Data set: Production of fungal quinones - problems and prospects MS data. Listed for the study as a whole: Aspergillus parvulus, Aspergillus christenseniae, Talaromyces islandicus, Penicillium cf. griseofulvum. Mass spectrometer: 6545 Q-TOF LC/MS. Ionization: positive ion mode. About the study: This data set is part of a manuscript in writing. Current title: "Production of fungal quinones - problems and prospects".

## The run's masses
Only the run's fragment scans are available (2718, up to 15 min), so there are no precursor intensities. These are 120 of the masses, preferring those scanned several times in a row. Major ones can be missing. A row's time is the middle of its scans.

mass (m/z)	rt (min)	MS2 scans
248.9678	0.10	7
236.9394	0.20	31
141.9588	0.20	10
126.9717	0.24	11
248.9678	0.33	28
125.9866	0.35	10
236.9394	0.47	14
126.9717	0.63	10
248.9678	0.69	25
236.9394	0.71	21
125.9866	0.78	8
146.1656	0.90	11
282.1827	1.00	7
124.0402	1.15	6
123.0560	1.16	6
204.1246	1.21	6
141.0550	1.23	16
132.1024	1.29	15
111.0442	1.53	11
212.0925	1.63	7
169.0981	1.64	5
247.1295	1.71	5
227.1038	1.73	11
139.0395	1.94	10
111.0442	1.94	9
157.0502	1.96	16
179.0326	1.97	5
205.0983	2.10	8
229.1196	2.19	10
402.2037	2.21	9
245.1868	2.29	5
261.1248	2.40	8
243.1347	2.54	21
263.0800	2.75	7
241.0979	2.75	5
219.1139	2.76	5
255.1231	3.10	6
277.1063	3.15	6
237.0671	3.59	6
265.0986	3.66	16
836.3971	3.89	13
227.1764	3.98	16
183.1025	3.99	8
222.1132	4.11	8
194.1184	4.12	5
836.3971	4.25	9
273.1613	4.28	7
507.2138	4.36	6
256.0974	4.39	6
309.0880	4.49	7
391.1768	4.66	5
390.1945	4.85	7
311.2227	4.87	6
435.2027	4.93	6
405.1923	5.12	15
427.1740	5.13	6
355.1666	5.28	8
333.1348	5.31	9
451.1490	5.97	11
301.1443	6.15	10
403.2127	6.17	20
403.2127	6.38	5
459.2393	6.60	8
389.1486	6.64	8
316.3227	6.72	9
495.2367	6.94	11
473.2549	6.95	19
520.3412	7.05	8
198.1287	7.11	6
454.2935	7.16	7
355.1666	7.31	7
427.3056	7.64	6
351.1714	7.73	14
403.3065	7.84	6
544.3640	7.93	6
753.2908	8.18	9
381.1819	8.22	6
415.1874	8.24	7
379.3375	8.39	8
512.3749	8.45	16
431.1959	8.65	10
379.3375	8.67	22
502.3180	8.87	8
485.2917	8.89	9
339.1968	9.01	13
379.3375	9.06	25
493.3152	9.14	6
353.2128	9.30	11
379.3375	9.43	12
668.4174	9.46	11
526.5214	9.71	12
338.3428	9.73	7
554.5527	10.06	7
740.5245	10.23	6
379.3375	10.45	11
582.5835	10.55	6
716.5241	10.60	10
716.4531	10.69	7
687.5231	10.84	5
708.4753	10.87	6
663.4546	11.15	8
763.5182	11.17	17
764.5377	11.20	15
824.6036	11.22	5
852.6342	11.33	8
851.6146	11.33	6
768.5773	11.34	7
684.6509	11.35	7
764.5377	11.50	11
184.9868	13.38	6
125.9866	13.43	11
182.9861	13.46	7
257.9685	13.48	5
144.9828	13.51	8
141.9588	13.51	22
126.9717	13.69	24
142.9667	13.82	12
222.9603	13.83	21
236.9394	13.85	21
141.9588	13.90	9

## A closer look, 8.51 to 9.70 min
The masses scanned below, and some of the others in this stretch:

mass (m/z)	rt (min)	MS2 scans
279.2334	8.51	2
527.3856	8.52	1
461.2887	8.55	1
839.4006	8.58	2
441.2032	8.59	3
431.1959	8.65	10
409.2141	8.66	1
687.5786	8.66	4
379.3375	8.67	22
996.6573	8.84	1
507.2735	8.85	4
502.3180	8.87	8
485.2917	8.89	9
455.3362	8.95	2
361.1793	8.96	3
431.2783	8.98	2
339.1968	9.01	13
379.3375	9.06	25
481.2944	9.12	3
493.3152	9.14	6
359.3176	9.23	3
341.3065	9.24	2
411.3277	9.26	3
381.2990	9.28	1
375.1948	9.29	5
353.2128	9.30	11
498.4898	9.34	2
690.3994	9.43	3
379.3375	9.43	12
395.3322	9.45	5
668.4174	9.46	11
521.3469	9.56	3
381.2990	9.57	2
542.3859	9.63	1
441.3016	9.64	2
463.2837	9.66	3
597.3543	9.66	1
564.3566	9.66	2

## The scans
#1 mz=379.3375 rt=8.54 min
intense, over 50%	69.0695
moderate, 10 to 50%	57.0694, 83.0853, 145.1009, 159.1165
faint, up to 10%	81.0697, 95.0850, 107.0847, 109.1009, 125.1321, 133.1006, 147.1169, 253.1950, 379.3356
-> Composition C28H43+; not identified further. Likely class: Steroids and steroid derivatives.
Peak formulas, by exact mass: 379.3356 = C28H43+ (precursor); 253.1950 = C19H25+; 159.1165 = C12H15+; 147.1169 = C11H15+; 145.1009 = C11H13+; 133.1006 = C10H13+; 125.1321 = C9H17+; 109.1009 = C8H13+; 107.0847 = C8H11+; 95.0850 = C7H11+; 83.0853 = C6H11+; 81.0697 = C6H9+; 69.0695 = C5H9+; 57.0694 = C4H9+
Chance of each structure: 0.26 Ergosterol, CC(C)C(C)C=CC(C)C1CCC2C3=CC=C4CC(O)CCC4(C)C3CCC21C as [M+H-H2O]+; 0.08 CC(C)C(C)C=CC(C)C1CCC2C3C(O)C=C4CC(O)CCC4(C)C3CCC12C as [M+H-2H2O]+; 0.04 CC1=C(C=CC2=CCCC3(C)C2CCC3C(C)C=CC(C)C(C)C)CC(O)CC1 as [M+H-H2O]+; 0.03 ergosta-7,22-diene-3beta,6beta-diol, CC(C)C(C)C=CC(C)C1CCC2C3=CC(O)C4CC(O)CCC4(C)C3CCC21C as [M+H-2H2O]+; 0.59 none of these

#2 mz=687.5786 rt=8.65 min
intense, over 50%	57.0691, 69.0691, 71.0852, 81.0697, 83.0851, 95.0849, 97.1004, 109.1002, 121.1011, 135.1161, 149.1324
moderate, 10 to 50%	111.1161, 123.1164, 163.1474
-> Candidate ion formulas, none certain: C40H79O8+ 0.65. If right, neutral C40H78O8, [M+H]+. If C40H79O8+: peaks explained: 163.1474 C12H19+, 149.1324 C11H17+, 135.1161 C10H15+, 123.1164 C9H15+, 121.1011 C9H13+, 111.1161 C8H15+, 109.1002 C8H13+, 97.1004 C7H13+, 95.0849 C7H11+, 83.0851 C6H11+, 81.0697 C6H9+, 71.0852 C5H11+, 69.0691 C5H9+, 57.0691 C4H9+.

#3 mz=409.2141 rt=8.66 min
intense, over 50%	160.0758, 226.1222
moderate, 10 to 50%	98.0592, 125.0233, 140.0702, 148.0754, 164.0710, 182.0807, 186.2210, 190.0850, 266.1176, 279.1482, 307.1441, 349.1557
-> Ion C24H29N2O4+, likely [M+H]+ of C24H28N2O4; structure open.
Peak formulas, by exact mass: 349.1557 = C21H21N2O3+ (C3H8O lost); 307.1441 = C19H19N2O2+; 279.1482 = C18H19N2O+; 266.1176 = C17H16NO2+; 226.1222 = C15H16NO+; 190.0850 = C11H12NO2+; 182.0807 = C9H12NO3+; 164.0710 = C9H10NO2+; 160.0758 = C10H10NO+; 148.0754 = C9H10NO+; 140.0702 = C7H10NO2+; 125.0233 = C6H5O3+; 98.0592 = C5H8NO+

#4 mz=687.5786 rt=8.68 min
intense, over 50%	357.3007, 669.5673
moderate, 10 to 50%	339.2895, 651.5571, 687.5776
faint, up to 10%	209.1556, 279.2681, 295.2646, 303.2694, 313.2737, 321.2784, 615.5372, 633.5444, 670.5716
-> Formula only (level 4): C40H78O8, [M+H]+.
Peak formulas, by exact mass: 687.5776 = C40H79O8+ (precursor); 669.5673 = C40H77O7+ (H2O lost); 651.5571 = C40H75O6+ (2 H2O lost); 633.5444 = C40H73O5+ (3 H2O lost); 357.3007 = C21H41O4+; 339.2895 = C21H39O3+; 321.2784 = C21H37O2+; 279.2681 = C19H35O+

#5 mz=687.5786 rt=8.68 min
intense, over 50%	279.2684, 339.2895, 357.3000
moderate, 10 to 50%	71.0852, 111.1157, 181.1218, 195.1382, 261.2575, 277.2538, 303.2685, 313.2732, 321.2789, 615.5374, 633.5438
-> Ion C40H79O8+; neutral C40H78O8, RDBE 2; structure open.
Peak formulas, by exact mass: 633.5438 = C40H73O5+ (3 H2O lost); 357.3000 = C21H41O4+; 339.2895 = C21H39O3+; 321.2789 = C21H37O2+; 313.2732 = C19H37O3+; 303.2685 = C21H35O+; 279.2684 = C19H35O+; 261.2575 = C19H33+; 195.1382 = C12H19O2+; 181.1218 = C11H17O2+; 111.1157 = C8H15+; 71.0852 = C5H11+

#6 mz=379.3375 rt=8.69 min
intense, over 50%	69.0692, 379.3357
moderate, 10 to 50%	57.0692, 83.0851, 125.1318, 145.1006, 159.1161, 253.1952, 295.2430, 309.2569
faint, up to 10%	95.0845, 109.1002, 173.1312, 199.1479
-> Composition C28H43+; not identified further. Likely class: Steroids and steroid derivatives.
Peak formulas, by exact mass: 379.3357 = C28H43+ (precursor); 309.2569 = C23H33+ (C5H10 lost); 295.2430 = C22H31+ (C6H12 lost); 253.1952 = C19H25+; 199.1479 = C15H19+; 173.1312 = C13H17+; 159.1161 = C12H15+; 145.1006 = C11H13+; 125.1318 = C9H17+; 109.1002 = C8H13+; 95.0845 = C7H11+; 83.0851 = C6H11+; 69.0692 = C5H9+; 57.0692 = C4H9+
Chance of each structure: 0.26 Ergosterol, CC(C)C(C)C=CC(C)C1CCC2C3=CC=C4CC(O)CCC4(C)C3CCC21C as [M+H-H2O]+; 0.08 CC(C)C(C)C=CC(C)C1CCC2C3C(O)C=C4CC(O)CCC4(C)C3CCC12C as [M+H-2H2O]+; 0.04 CC1=C(C=CC2=CCCC3(C)C2CCC3C(C)C=CC(C)C(C)C)CC(O)CC1 as [M+H-H2O]+; 0.03 ergosta-7,22-diene-3beta,6beta-diol, CC(C)C(C)C=CC(C)C1CCC2C3=CC(O)C4CC(O)CCC4(C)C3CCC21C as [M+H-2H2O]+; 0.59 none of these

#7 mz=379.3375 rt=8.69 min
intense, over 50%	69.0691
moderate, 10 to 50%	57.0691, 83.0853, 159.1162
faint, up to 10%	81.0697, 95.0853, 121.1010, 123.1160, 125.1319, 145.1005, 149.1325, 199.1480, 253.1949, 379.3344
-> Composition C28H43+; not identified further. Likely class: Steroids and steroid derivatives.
Peak formulas, by exact mass: 379.3344 = C28H43+ (precursor); 253.1949 = C19H25+; 159.1162 = C12H15+; 149.1325 = C11H17+; 145.1005 = C11H13+; 125.1319 = C9H17+; 123.1160 = C9H15+; 121.1010 = C9H13+; 95.0853 = C7H11+; 83.0853 = C6H11+; 81.0697 = C6H9+; 69.0691 = C5H9+; 57.0691 = C4H9+
Chance of each structure: 0.26 Ergosterol, CC(C)C(C)C=CC(C)C1CCC2C3=CC=C4CC(O)CCC4(C)C3CCC21C as [M+H-H2O]+; 0.08 CC(C)C(C)C=CC(C)C1CCC2C3C(O)C=C4CC(O)CCC4(C)C3CCC12C as [M+H-2H2O]+; 0.04 CC1=C(C=CC2=CCCC3(C)C2CCC3C(C)C=CC(C)C(C)C)CC(O)CC1 as [M+H-H2O]+; 0.03 ergosta-7,22-diene-3beta,6beta-diol, CC(C)C(C)C=CC(C)C1CCC2C3=CC(O)C4CC(O)CCC4(C)C3CCC21C as [M+H-2H2O]+; 0.59 none of these

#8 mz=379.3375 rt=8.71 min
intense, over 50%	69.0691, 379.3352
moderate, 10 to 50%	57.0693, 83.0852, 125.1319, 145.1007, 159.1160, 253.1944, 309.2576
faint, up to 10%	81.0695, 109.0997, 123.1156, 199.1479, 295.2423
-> Composition C28H43+; not identified further. Likely class: Steroids and steroid derivatives.
Peak formulas, by exact mass: 379.3352 = C28H43+ (precursor); 309.2576 = C23H33+ (C5H10 lost); 295.2423 = C22H31+ (C6H12 lost); 253.1944 = C19H25+; 199.1479 = C15H19+; 159.1160 = C12H15+; 145.1007 = C11H13+; 125.1319 = C9H17+; 123.1156 = C9H15+; 109.0997 = C8H13+; 83.0852 = C6H11+; 81.0695 = C6H9+; 69.0691 = C5H9+; 57.0693 = C4H9+
Chance of each structure: 0.26 Ergosterol, CC(C)C(C)C=CC(C)C1CCC2C3=CC=C4CC(O)CCC4(C)C3CCC21C as [M+H-H2O]+; 0.08 CC(C)C(C)C=CC(C)C1CCC2C3C(O)C=C4CC(O)CCC4(C)C3CCC12C as [M+H-2H2O]+; 0.04 CC1=C(C=CC2=CCCC3(C)C2CCC3C(C)C=CC(C)C(C)C)CC(O)CC1 as [M+H-H2O]+; 0.03 ergosta-7,22-diene-3beta,6beta-diol, CC(C)C(C)C=CC(C)C1CCC2C3=CC(O)C4CC(O)CCC4(C)C3CCC21C as [M+H-2H2O]+; 0.59 none of these

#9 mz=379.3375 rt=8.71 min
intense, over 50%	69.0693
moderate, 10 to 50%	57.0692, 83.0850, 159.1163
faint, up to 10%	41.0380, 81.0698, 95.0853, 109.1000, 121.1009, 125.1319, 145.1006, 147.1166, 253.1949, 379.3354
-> Composition C28H43+; not identified further. Likely class: Steroids and steroid derivatives.
Peak formulas, by exact mass: 379.3354 = C28H43+ (precursor); 253.1949 = C19H25+; 159.1163 = C12H15+; 147.1166 = C11H15+; 145.1006 = C11H13+; 125.1319 = C9H17+; 121.1009 = C9H13+; 109.1000 = C8H13+; 95.0853 = C7H11+; 83.0850 = C6H11+; 81.0698 = C6H9+; 69.0693 = C5H9+; 57.0692 = C4H9+; 41.0380 = C3H5+
Chance of each structure: 0.26 Ergosterol, CC(C)C(C)C=CC(C)C1CCC2C3=CC=C4CC(O)CCC4(C)C3CCC21C as [M+H-H2O]+; 0.08 CC(C)C(C)C=CC(C)C1CCC2C3C(O)C=C4CC(O)CCC4(C)C3CCC12C as [M+H-2H2O]+; 0.04 CC1=C(C=CC2=CCCC3(C)C2CCC3C(C)C=CC(C)C(C)C)CC(O)CC1 as [M+H-H2O]+; 0.03 ergosta-7,22-diene-3beta,6beta-diol, CC(C)C(C)C=CC(C)C1CCC2C3=CC(O)C4CC(O)CCC4(C)C3CCC21C as [M+H-2H2O]+; 0.59 none of these

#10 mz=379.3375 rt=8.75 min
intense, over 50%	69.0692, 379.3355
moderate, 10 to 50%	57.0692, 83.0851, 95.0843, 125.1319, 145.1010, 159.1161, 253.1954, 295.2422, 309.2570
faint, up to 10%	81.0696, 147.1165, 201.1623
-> Composition C28H43+; not identified further. Likely class: Steroids and steroid derivatives.
Peak formulas, by exact mass: 379.3355 = C28H43+ (precursor); 309.2570 = C23H33+ (C5H10 lost); 295.2422 = C22H31+ (C6H12 lost); 253.1954 = C19H25+; 201.1623 = C15H21+; 159.1161 = C12H15+; 147.1165 = C11H15+; 145.1010 = C11H13+; 125.1319 = C9H17+; 95.0843 = C7H11+; 83.0851 = C6H11+; 81.0696 = C6H9+; 69.0692 = C5H9+; 57.0692 = C4H9+
Chance of each structure: 0.26 Ergosterol, CC(C)C(C)C=CC(C)C1CCC2C3=CC=C4CC(O)CCC4(C)C3CCC21C as [M+H-H2O]+; 0.08 CC(C)C(C)C=CC(C)C1CCC2C3C(O)C=C4CC(O)CCC4(C)C3CCC12C as [M+H-2H2O]+; 0.04 CC1=C(C=CC2=CCCC3(C)C2CCC3C(C)C=CC(C)C(C)C)CC(O)CC1 as [M+H-H2O]+; 0.03 ergosta-7,22-diene-3beta,6beta-diol, CC(C)C(C)C=CC(C)C1CCC2C3=CC(O)C4CC(O)CCC4(C)C3CCC21C as [M+H-2H2O]+; 0.59 none of these

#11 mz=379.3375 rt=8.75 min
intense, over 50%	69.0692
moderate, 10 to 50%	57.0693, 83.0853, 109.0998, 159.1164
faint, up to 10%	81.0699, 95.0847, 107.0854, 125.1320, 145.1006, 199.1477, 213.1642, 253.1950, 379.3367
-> Composition C28H43+; not identified further. Likely class: Steroids and steroid derivatives.
Peak formulas, by exact mass: 379.3367 = C28H43+ (precursor); 253.1950 = C19H25+; 213.1642 = C16H21+; 199.1477 = C15H19+; 159.1164 = C12H15+; 145.1006 = C11H13+; 125.1320 = C9H17+; 109.0998 = C8H13+; 107.0854 = C8H11+; 95.0847 = C7H11+; 83.0853 = C6H11+; 81.0699 = C6H9+; 69.0692 = C5H9+; 57.0693 = C4H9+
Chance of each structure: 0.26 Ergosterol, CC(C)C(C)C=CC(C)C1CCC2C3=CC=C4CC(O)CCC4(C)C3CCC21C as [M+H-H2O]+; 0.08 CC(C)C(C)C=CC(C)C1CCC2C3C(O)C=C4CC(O)CCC4(C)C3CCC12C as [M+H-2H2O]+; 0.04 CC1=C(C=CC2=CCCC3(C)C2CCC3C(C)C=CC(C)C(C)C)CC(O)CC1 as [M+H-H2O]+; 0.03 ergosta-7,22-diene-3beta,6beta-diol, CC(C)C(C)C=CC(C)C1CCC2C3=CC(O)C4CC(O)CCC4(C)C3CCC21C as [M+H-2H2O]+; 0.59 none of these

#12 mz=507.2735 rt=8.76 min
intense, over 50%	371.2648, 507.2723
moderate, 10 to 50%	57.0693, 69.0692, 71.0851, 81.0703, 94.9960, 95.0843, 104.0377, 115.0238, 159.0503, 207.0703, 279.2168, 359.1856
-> Small ions: 81.0703 C6H9+, 71.0851 C5H11+, 69.0692 C5H9+, 57.0693 C4H9+.

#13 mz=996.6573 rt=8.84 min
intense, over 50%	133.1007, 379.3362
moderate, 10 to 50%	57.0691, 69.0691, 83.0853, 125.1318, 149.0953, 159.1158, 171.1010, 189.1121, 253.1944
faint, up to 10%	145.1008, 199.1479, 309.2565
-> Small ions: 159.1158 C12H15+, 145.1008 C11H13+, 133.1007 C10H13+, 125.1318 C9H17+, 83.0853 C6H11+, 69.0691 C5H9+, 57.0691 C4H9+.

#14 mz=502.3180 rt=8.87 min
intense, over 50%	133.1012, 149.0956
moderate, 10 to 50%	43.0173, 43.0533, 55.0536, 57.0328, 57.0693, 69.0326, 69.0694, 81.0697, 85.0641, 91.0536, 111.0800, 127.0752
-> Tentatively CCCc1ccc(C2OC(C(O)CO)C3OC(c4ccc(CCC)cc4)OC(CCC)C3O2)cc1 (C29H40O6, [M+NH4]+).
Peak formulas, by exact mass: 149.0956 = C10H13O+; 133.1012 = C10H13+; 127.0752 = C7H11O2+; 111.0800 = C7H11O+; 91.0536 = C7H7+; 85.0641 = C5H9O+; 81.0697 = C6H9+; 69.0694 = C5H9+; 69.0326 = C4H5O+; 57.0693 = C4H9+; 57.0328 = C3H5O+; 55.0536 = C4H7+; 43.0533 = C3H7+; 43.0173 = C2H3O+
Chance of each structure for C29H40O6 [M+NH4]+: 0.69 CCCc1ccc(C2OC(C(O)CO)C3OC(c4ccc(CCC)cc4)OC(CCC)C3O2)cc1; 0.31 none of these

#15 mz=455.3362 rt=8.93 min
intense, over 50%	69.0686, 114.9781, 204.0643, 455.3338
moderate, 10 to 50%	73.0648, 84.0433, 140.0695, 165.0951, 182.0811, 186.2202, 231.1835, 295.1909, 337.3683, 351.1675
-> Small ions: 69.0686 C5H9+.

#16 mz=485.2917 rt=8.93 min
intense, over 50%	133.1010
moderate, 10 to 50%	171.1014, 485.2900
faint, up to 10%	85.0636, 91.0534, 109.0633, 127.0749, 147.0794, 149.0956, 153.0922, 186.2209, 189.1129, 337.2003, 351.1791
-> Elutes with scan 14, and together they fit one molecule, C29H40O6, as [M+NH4]+ there and [M+H]+ here. Likely CCCc1ccc(C2OC(C(O)CO)C3OC(c4ccc(CCC)cc4)OC(CCC)C3O2)cc1 (C29H40O6, [M+H]+). Likely class: Benzene and substituted derivatives.
Peak formulas, by exact mass: 485.2900 = C29H41O6+ (precursor); 337.2003 = C19H29O5+; 171.1014 = C9H15O3+; 149.0956 = C10H13O+; 133.1010 = C10H13+; 127.0749 = C7H11O2+
Chance of each structure for C29H40O6 [M+H]+: 0.72 CCCc1ccc(C2OC(C(O)CO)C3OC(c4ccc(CCC)cc4)OC(CCC)C3O2)cc1; 0.28 none of these

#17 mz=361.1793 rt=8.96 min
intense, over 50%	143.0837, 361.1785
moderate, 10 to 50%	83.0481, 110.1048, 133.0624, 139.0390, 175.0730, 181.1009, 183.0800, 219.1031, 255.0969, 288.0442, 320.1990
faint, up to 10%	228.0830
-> Composition C22H26NaO3+; not identified further. This ion alone may not settle the call.
Peak formulas, by exact mass: 361.1785 = C22H26NaO3+ (precursor); 255.0969 = C14H16NaO3+; 183.0800 = C13H11O+; 181.1009 = C14H13+; 175.0730 = C9H12NaO2+; 139.0390 = C7H7O3+; 133.0624 = C7H10NaO+; 83.0481 = C5H7O+

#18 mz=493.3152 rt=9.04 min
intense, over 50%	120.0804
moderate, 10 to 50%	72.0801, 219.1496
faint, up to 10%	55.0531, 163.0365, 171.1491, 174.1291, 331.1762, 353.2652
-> Small ions: 171.1491 C9H19N2O+, 120.0804 C8H10N+, 72.0801 C4H10N+.

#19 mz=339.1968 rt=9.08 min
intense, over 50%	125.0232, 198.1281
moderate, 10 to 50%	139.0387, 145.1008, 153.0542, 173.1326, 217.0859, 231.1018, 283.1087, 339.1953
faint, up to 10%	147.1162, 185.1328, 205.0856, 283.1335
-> Composition C22H27O3+; not identified further. A better scan would help confirm this.
Peak formulas, by exact mass: 339.1953 = C22H27O3+ (precursor); 283.1335 = C18H19O3+ (C4H8 lost); 231.1018 = C14H15O3+; 217.0859 = C13H13O3+; 205.0856 = C12H13O3+; 185.1328 = C14H17+; 173.1326 = C13H17+; 153.0542 = C8H9O3+; 147.1162 = C11H15+; 145.1008 = C11H13+; 139.0387 = C7H7O3+; 125.0232 = C6H5O3+

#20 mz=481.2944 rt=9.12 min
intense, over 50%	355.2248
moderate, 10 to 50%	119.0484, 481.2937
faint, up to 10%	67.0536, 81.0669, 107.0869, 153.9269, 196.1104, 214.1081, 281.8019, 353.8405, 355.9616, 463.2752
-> Ion C28H42NaO5+, likely [M+Na]+ of C28H42O5; structure open. Likely class: Prenol lipids. A better scan would help confirm this.
Peak formulas, by exact mass: 481.2937 = C28H42NaO5+ (precursor); 119.0484 = C8H7O+; 67.0536 = C5H7+
Chance of each structure for C28H42O5 [M+Na]+: 0.29 Chaxine B, CC(C)C(C)C=CC(C)C1CCC2C(=CC(=O)OC3(C)CCC(O)CC3=O)C(=O)CCC21C; 0.04 CC(C)C(C)C=CC(C)C1CCC2C(=CC(=O)OC3CCC(C)(O)C(=O)C3)C(=O)CCC21C; 0.67 none of these

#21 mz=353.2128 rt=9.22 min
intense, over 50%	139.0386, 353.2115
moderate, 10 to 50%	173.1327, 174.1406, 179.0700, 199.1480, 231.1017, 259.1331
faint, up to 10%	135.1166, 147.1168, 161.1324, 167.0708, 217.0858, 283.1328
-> Ion C23H29O3+, likely [M+H]+ of C23H28O3; structure open.
Peak formulas, by exact mass: 353.2115 = C23H29O3+ (precursor); 283.1328 = C18H19O3+ (C5H10 lost); 259.1331 = C16H19O3+ (C7H10 lost); 231.1017 = C14H15O3+; 217.0858 = C13H13O3+; 199.1480 = C15H19+; 179.0700 = C10H11O3+; 174.1406 = C13H18+•; 173.1327 = C13H17+; 167.0708 = C9H11O3+; 161.1324 = C12H17+; 147.1168 = C11H15+; 139.0386 = C7H7O3+; 135.1166 = C10H15+
Chance of each structure for C23H28O3 [M+H]+: 0.26 Citreomontanin, CC=C(C)C=C(C)C=C(C)C=CC=CC=Cc1oc(=O)cc(OC)c1C; 0.19 Citreoviripyrone A, COc1cc(=O)oc(C=CC=CC2C(C)C3(C)C=C(C)C=C(C)C23)c1C; 0.04 CCC=C(C)C=C(C)C=CC=CC=CC=Cc1oc(=O)cc(OC)c1C; 0.51 none of these

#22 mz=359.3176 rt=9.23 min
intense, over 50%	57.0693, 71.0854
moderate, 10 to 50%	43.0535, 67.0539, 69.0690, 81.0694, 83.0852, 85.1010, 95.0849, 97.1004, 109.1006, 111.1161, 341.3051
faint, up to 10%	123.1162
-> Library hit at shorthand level: MG 18:0 | C21H42O4 | [M+H]+. Belongs to monoacylglycerol.
Peak formulas, by exact mass: 341.3051 = C21H41O3+ (H2O lost); 123.1162 = C9H15+; 111.1161 = C8H15+; 109.1006 = C8H13+; 97.1004 = C7H13+; 95.0849 = C7H11+; 85.1010 = C6H13+; 83.0852 = C6H11+; 81.0694 = C6H9+; 71.0854 = C5H11+; 69.0690 = C5H9+; 67.0539 = C5H7+; 57.0693 = C4H9+

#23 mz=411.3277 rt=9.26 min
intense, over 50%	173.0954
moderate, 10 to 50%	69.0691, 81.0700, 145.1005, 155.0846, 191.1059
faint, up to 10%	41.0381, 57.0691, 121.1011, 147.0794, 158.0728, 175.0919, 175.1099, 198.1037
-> Ion C28H43O2+, likely [M+H]+ of C28H42O2; structure open. Likely class: Steroids and steroid derivatives.
Peak formulas, by exact mass: 191.1059 = C12H15O2+; 175.1099 = C12H15O+; 173.0954 = C12H13O+; 155.0846 = C12H11+; 147.0794 = C10H11O+; 145.1005 = C11H13+; 121.1011 = C9H13+; 81.0700 = C6H9+; 69.0691 = C5H9+; 57.0691 = C4H9+; 41.0381 = C3H5+
Chance of each structure: 0.38 CC(C)C(C)C=CC(C)C1CCC2C3=C(CCC21C)C1(C)CCC(O)CC1=CC3=O as [M+H]+; 0.05 Ergosterol peroxide, CC(C)C(C)C=CC(C)C1CCC2C1(C)CCC1C23C=CC2(CC(O)CCC12C)OO3 as [M+H-H2O]+; 0.57 none of these

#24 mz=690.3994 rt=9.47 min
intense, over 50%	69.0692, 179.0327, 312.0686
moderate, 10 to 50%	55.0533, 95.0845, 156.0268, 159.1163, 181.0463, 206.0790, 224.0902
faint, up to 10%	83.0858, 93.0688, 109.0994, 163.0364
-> Small ions: 159.1163 C12H15+, 83.0858 C6H11+, 69.0692 C5H9+, 55.0533 C4H7+.

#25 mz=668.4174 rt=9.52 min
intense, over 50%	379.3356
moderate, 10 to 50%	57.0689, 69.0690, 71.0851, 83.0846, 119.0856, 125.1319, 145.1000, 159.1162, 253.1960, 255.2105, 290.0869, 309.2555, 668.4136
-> Small ions: 159.1162 C12H15+, 145.1000 C11H13+, 125.1319 C9H17+, 119.0856 C9H11+, 83.0846 C6H11+, 71.0851 C5H11+, 69.0690 C5H9+, 57.0689 C4H9+.

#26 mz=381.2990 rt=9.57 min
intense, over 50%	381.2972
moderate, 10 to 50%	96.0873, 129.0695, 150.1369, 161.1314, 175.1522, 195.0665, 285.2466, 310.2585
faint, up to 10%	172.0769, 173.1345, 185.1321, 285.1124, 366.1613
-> Small ions: 161.1314 C12H17+, 129.0695 C10H9+.

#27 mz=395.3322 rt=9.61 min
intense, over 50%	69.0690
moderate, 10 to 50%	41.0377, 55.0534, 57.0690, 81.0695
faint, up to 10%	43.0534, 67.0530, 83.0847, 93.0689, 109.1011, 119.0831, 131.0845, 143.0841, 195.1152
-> Ion C28H43O+, likely [M+H]+ of C28H42O; structure open.
Peak formulas, by exact mass: 195.1152 = C15H15+; 143.0841 = C11H11+; 131.0845 = C10H11+; 93.0689 = C7H9+; 83.0847 = C6H11+; 81.0695 = C6H9+; 69.0690 = C5H9+; 67.0530 = C5H7+; 57.0690 = C4H9+; 55.0534 = C4H7+; 43.0534 = C3H7+; 41.0377 = C3H5+

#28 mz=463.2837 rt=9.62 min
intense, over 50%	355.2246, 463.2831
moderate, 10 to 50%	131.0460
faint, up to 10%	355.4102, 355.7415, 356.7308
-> Tentatively Jiangxienone, CC(C)C(C)C=CC(C)C1CCC2C(=CC(=O)OC3(C)CCC=CC3=O)C(=O)CCC21C (C28H40O4, [M+Na]+). Likely class: Prenol lipids.
Peak formulas, by exact mass: 463.2831 = C28H40NaO4+ (precursor); 131.0460 = C7H8NaO+
Chance of each structure for C28H40O4 [M+Na]+: 0.67 Jiangxienone, CC(C)C(C)C=CC(C)C1CCC2C(=CC(=O)OC3(C)CCC=CC3=O)C(=O)CCC21C; 0.33 none of these

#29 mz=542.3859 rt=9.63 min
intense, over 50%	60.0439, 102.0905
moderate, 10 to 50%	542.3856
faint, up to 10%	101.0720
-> Candidate ion formulas, none certain: C33H52NO5+ 0.52. If C33H52NO5+: assigned product ions: 102.0905 C5H12NO+, 60.0439 C2H6NO+.

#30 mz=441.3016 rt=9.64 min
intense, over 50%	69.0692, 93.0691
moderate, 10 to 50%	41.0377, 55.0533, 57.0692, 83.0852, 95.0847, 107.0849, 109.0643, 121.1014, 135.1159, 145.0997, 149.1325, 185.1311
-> Elutes with scan 28, and the two masses fit one molecule, C28H40O4, as [M+Na]+ there and [M+H]+ here. The ion is then C28H41O4+.
Peak formulas, by exact mass: 185.1311 = C14H17+; 149.1325 = C11H17+; 145.0997 = C11H13+; 135.1159 = C10H15+; 121.1014 = C9H13+; 109.0643 = C7H9O+; 107.0849 = C8H11+; 95.0847 = C7H11+; 93.0691 = C7H9+; 83.0852 = C6H11+; 69.0692 = C5H9+; 57.0692 = C4H9+; 55.0533 = C4H7+; 41.0377 = C3H5+

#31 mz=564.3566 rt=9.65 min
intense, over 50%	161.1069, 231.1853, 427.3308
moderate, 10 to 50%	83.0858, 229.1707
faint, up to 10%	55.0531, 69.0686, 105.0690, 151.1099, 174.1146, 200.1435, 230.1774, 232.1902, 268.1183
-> Small ions: 105.0690 C8H9+, 83.0858 C6H11+, 69.0686 C5H9+.

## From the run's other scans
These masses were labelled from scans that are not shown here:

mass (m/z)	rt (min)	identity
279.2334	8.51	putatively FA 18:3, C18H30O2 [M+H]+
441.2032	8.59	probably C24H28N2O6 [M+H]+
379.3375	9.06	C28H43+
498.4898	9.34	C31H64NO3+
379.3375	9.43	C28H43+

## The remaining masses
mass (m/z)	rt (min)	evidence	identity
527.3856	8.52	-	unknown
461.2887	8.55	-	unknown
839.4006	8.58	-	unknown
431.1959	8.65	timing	probably [M+Na]+ of the molecule that gives 409.2141 (C24H28N2O4)
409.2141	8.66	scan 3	probably C24H28N2O4 [M+H]+
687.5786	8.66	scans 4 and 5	probably C40H78O8 [M+H]+
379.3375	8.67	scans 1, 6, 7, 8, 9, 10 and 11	C28H43+
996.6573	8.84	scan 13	unknown
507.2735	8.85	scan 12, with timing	probably [M+Na]+ of the molecule that gives 485.2917 (C29H40O6)
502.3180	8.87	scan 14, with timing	probably [M+NH4]+ of the molecule that gives 485.2917 (C29H40O6)
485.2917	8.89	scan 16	likely CCCc1ccc(C2OC(C(O)CO)C3OC(c4ccc(CCC)cc4)OC(CCC)C3O2)cc1, C29H40O6 [M+H]+
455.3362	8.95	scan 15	unknown
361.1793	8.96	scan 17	probably C22H26NaO3+
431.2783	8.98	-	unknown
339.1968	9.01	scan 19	probably C22H27O3+
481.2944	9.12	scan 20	probably C28H42O5 [M+Na]+
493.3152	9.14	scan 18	unknown
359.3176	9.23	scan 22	putatively MG 18:0, C21H42O4 [M+H]+
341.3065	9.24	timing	probably [M+H-H2O]+ of the molecule that gives 359.3176 (putatively MG 18:0)
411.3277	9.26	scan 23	probably C28H42O2 [M+H]+
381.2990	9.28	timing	probably [M+Na]+ of the molecule that gives 359.3176 (putatively MG 18:0)
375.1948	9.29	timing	probably [M+Na]+ of the molecule that gives 353.2128 (C23H28O3)
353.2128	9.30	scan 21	probably C23H28O3 [M+H]+
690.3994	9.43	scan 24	unknown
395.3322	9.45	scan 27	probably C28H42O [M+H]+
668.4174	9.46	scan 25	unknown
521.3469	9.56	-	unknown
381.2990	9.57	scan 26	unknown
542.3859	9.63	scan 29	unknown
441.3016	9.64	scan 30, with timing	probably [M+H]+ of the molecule that gives 463.2837 (tentatively Jiangxienone)
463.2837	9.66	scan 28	tentatively Jiangxienone, C28H40O4 [M+Na]+
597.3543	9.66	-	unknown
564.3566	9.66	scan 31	unknown

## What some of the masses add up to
- At 8.66 min, 2 masses probably come from one molecule, C24H28N2O4: 409.2141 [M+H]+ and 431.1959 [M+Na]+.
- At 8.89 min, 3 masses probably come from one molecule, likely CCCc1ccc(C2OC(C(O)CO)C3OC(c4ccc(CCC)cc4)OC(CCC)C3O2)cc1 (C29H40O6): 485.2917 [M+H]+, 507.2735 [M+Na]+ and 502.3180 [M+NH4]+.
- At 9.23 min, 3 masses probably come from one molecule, putatively MG 18:0 (C21H42O4): 359.3176 [M+H]+, 381.2990 [M+Na]+ and 341.3065 [M+H-H2O]+.
- At 9.30 min, 2 masses probably come from one molecule, C23H28O3: 353.2128 [M+H]+ and 375.1948 [M+Na]+.
- At 9.66 min, 2 masses probably come from one molecule, tentatively Jiangxienone (C28H40O4): 463.2837 [M+Na]+ and 441.3016 [M+H]+.